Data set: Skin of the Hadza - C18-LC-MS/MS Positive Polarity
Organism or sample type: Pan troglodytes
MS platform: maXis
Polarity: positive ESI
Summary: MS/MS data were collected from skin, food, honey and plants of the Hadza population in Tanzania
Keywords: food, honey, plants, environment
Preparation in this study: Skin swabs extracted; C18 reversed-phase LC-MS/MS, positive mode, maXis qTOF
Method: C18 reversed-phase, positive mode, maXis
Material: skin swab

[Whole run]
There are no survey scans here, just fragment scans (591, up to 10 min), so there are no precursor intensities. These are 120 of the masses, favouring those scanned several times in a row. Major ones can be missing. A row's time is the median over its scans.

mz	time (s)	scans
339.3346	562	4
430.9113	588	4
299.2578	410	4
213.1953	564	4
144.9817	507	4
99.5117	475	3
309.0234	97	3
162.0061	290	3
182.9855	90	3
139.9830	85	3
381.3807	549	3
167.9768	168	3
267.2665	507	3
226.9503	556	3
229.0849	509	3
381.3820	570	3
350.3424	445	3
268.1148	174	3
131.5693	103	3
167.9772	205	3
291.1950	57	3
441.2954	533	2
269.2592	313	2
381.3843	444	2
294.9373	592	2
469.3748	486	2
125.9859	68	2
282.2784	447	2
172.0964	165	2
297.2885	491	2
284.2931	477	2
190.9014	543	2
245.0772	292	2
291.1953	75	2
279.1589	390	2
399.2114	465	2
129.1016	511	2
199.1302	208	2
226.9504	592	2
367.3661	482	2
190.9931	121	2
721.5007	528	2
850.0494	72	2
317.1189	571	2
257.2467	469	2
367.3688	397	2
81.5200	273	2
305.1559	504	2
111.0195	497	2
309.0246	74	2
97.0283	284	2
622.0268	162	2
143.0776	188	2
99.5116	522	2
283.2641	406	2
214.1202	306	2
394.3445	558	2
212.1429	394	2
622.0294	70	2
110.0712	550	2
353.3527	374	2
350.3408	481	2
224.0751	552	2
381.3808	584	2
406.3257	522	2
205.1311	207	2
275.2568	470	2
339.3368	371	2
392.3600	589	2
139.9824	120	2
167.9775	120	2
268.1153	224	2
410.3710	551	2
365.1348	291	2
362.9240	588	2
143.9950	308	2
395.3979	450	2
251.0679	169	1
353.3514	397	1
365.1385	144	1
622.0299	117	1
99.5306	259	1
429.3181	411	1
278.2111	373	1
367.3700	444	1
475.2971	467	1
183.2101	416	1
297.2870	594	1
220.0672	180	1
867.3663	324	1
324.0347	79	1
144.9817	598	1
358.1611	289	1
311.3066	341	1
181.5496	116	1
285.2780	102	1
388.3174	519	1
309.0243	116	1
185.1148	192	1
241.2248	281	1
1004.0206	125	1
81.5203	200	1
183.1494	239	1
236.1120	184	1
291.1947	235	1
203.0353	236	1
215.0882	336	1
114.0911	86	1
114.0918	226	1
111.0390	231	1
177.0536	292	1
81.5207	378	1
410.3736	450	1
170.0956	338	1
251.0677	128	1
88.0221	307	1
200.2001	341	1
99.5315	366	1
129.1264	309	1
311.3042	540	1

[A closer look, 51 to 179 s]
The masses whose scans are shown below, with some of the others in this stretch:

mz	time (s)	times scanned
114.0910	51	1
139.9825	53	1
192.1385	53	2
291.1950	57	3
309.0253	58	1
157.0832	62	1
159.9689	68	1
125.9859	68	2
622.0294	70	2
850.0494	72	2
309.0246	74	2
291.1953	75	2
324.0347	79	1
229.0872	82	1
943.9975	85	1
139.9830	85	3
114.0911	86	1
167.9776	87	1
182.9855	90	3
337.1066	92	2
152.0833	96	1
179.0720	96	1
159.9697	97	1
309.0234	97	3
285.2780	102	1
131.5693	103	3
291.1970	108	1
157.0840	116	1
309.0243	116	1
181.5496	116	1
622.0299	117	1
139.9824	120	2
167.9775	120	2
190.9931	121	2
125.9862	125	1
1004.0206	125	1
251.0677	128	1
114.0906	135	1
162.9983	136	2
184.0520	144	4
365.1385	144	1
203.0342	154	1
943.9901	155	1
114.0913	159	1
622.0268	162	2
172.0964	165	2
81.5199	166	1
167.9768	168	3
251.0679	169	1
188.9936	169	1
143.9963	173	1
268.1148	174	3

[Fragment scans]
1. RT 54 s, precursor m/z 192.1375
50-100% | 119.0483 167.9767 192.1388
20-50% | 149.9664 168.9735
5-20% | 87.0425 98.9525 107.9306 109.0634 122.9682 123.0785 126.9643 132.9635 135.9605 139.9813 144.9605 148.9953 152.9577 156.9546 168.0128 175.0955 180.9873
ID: Ion formula probably C12H18NO+. A better scan would help confirm this. Some main peaks are unassigned, so the spectrum may be mixed.

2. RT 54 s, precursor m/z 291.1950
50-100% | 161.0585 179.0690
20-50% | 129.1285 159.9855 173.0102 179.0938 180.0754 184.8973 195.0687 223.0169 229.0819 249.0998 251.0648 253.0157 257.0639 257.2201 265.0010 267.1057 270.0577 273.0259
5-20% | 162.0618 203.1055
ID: Ion formula probably C18H27O3+. Some main peaks are unassigned, so the spectrum may be mixed.

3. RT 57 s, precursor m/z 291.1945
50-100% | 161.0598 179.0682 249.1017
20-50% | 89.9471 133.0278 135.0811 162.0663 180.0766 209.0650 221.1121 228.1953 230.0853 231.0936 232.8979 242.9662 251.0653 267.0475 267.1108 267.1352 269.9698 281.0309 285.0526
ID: The ion is C18H27O3+. A better scan would help confirm this. Some main peaks are unassigned, so the spectrum may be mixed.

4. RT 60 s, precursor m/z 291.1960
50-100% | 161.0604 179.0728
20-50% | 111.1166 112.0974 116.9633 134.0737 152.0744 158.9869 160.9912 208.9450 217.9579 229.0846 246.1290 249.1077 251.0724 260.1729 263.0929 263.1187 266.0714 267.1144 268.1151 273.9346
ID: The ion is C18H27O3+. Some main peaks are unassigned, so the spectrum may be mixed.

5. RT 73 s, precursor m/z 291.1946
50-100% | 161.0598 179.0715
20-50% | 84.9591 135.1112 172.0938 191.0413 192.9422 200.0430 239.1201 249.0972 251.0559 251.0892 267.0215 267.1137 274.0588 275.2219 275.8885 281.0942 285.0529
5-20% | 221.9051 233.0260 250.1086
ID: [M+H]+ of C18H26O3; a weak lead is Octinoxate, CCCCC(CC)COC(=O)C=Cc1ccc(OC)cc1 or something close to it. Some main peaks are unassigned, so the spectrum may be mixed.

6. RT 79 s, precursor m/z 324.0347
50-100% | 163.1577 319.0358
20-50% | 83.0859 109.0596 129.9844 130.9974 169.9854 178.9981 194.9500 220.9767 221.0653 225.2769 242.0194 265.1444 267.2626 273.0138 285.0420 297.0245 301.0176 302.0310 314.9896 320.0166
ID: Precursor loses HCN to 297.0245. Low-mass fragments fit 83.0859 C6H11+.

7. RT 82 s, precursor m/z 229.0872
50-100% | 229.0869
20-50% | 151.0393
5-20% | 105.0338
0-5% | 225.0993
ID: Ion C14H13O3+, likely [M+H]+ of C14H12O3; structure open. Estimated probability 0.92.
Ranked candidates for C14H12O3 [M+H]+: Salicylic acid p-tolyl ester, Cc1ccc(OC(=O)c2ccccc2O)cc1 14%; oxybenzone, COc1ccc(C(=O)c2ccccc2)c(O)c1 10%; not listed 76%
Peaks: m/z 105.0338 C7H5O+; m/z 151.0393 C8H7O3+ (loss of C6H6); m/z 229.0869 C14H13O3+ precursor

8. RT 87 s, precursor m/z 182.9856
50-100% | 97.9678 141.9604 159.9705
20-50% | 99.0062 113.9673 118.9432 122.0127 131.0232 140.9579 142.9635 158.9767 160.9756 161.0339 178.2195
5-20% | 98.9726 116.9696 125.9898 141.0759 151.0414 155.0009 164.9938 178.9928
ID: Reads as inorganic or metal-containing ion. A better scan would help confirm this. Estimated probability 0.78.

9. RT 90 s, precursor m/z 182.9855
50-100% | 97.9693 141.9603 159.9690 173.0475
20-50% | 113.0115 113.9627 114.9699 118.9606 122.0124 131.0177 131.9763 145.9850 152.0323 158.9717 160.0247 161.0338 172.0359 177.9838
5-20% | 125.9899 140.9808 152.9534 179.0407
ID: Reads as inorganic or metal-containing ion. A better scan would help confirm this. Estimated probability 0.78.

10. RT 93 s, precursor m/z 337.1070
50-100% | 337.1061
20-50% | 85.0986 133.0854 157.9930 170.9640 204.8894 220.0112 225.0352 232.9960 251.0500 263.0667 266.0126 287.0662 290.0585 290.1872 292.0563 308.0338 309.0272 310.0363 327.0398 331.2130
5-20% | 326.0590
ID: Ion formula probably C18H18NaO5+. This ion alone may not settle the call. Some main peaks are unassigned, so the spectrum may be mixed.

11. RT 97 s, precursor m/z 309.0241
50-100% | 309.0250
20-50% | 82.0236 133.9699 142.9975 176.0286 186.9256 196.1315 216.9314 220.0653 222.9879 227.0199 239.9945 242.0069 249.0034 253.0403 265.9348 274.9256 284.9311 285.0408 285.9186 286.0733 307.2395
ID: Precursor loses C2H4O2 to 249.0034. Low-mass fragments fit 142.9975 C5H3O5+.

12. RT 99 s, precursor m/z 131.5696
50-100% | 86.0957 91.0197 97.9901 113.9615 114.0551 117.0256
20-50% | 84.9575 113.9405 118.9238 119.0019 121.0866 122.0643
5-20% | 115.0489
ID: No annotation.

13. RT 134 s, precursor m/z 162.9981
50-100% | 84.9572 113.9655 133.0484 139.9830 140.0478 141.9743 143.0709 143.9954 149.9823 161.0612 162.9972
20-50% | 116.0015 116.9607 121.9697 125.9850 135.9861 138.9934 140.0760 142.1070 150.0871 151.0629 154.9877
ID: Reads as inorganic or metal-containing ion. A better scan would help confirm this. Estimated probability 0.64.

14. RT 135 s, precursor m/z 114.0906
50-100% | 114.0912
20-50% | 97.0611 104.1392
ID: The ion is C6H12NO+. A better scan would help confirm this.

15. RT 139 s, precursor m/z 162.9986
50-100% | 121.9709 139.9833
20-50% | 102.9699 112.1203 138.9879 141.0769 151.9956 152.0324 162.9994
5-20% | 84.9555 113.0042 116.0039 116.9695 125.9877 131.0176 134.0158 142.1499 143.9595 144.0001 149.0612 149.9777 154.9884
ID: Reads as inorganic or metal-containing ion. A better scan would help confirm this. Estimated probability 0.74.

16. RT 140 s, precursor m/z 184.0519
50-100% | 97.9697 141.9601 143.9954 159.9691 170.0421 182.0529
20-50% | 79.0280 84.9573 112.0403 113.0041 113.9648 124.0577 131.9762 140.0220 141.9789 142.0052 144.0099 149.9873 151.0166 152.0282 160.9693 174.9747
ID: Precursor loses C3H6 to 142.0052.

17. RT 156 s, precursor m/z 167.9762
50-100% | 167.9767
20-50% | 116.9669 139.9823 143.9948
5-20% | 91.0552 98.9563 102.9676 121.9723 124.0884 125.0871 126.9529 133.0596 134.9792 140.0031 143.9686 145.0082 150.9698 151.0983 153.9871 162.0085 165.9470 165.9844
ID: Precursor loses CO to 139.9823.

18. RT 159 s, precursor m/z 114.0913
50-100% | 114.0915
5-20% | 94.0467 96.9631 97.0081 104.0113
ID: Ion formula probably C6H12NO+.

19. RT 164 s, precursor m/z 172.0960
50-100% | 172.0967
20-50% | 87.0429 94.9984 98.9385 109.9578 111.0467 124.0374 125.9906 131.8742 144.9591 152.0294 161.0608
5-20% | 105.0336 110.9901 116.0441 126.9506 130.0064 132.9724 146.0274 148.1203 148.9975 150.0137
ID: Ion formula probably C8H14NO3+. A better scan would help confirm this. Some main peaks are unassigned, so the spectrum may be mixed.

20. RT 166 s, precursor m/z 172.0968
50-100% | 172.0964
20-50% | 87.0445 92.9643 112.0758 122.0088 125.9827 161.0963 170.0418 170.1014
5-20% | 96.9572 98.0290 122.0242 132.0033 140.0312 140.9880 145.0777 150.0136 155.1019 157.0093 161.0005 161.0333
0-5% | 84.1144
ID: Ion C8H14NO3+, likely [M+H]+ of C8H13NO3; structure open. Some main peaks are unassigned, so the spectrum may be mixed.

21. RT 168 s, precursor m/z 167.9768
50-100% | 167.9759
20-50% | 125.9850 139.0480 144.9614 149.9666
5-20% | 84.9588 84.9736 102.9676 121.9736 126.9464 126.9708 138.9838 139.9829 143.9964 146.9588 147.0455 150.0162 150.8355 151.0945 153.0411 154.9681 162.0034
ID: Precursor loses H2O to 149.9666, CO to 139.9829.

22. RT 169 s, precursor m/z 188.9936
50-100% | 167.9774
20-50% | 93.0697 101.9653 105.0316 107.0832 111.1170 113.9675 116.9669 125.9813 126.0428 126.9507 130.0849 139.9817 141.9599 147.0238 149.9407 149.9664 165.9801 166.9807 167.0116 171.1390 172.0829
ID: No annotation.

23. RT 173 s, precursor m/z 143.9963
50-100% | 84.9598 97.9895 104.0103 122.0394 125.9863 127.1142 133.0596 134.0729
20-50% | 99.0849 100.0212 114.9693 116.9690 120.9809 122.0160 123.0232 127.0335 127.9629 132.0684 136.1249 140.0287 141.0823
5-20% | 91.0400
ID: Precursor loses H2O to 125.9863, CH2O2 to 97.9895.

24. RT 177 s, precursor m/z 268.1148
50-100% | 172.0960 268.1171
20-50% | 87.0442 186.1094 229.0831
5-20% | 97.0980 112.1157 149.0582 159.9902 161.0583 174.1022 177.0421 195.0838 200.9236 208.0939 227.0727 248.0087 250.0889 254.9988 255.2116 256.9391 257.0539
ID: Ion formula probably C11H19NNaO5+. This ion alone may not settle the call.

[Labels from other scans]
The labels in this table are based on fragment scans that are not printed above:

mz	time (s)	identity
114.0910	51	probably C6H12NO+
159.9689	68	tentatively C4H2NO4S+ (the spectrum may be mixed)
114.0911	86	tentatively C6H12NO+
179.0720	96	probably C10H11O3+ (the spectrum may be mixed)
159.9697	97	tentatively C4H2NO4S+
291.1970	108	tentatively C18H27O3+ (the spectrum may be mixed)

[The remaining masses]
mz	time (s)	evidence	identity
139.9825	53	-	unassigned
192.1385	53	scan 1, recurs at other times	tentatively C12H18NO+ (the spectrum may be mixed) (perhaps background, or a peak's tail)
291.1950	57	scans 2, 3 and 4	tentatively C18H27O3+ (the spectrum may be mixed)
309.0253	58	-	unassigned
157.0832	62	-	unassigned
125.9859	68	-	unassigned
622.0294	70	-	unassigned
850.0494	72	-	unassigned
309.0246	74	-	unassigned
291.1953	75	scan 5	tentatively Octinoxate or an isomer, C18H26O3 [M+H]+ (the spectrum may be mixed), usually a lab contaminant
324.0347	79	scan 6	unassigned
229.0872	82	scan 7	probably C14H12O3 [M+H]+
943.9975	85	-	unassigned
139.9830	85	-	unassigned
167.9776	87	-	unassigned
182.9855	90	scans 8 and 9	probably an inorganic or metal-containing ion
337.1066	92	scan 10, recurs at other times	tentatively C18H18NaO5+ (the spectrum may be mixed) (perhaps background, or a peak's tail)
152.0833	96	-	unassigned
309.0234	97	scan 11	unassigned
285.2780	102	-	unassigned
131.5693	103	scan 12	unassigned
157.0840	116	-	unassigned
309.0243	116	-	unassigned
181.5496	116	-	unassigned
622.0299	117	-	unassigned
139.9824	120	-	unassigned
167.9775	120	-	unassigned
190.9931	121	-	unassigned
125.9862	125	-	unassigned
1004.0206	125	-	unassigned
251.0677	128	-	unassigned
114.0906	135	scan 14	probably C6H12NO+
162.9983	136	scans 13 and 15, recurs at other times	probably an inorganic or metal-containing ion (perhaps background, or a peak's tail)
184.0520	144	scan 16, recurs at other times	unassigned (perhaps background, or a peak's tail)
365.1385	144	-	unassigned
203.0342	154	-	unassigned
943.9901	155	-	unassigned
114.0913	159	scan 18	tentatively C6H12NO+
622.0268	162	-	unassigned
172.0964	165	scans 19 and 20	probably C8H13NO3 [M+H]+ (the spectrum may be mixed)
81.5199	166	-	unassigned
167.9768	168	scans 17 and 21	unassigned
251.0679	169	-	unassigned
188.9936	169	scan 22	unassigned
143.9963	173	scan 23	unassigned
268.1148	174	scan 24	tentatively C11H19NNaO5+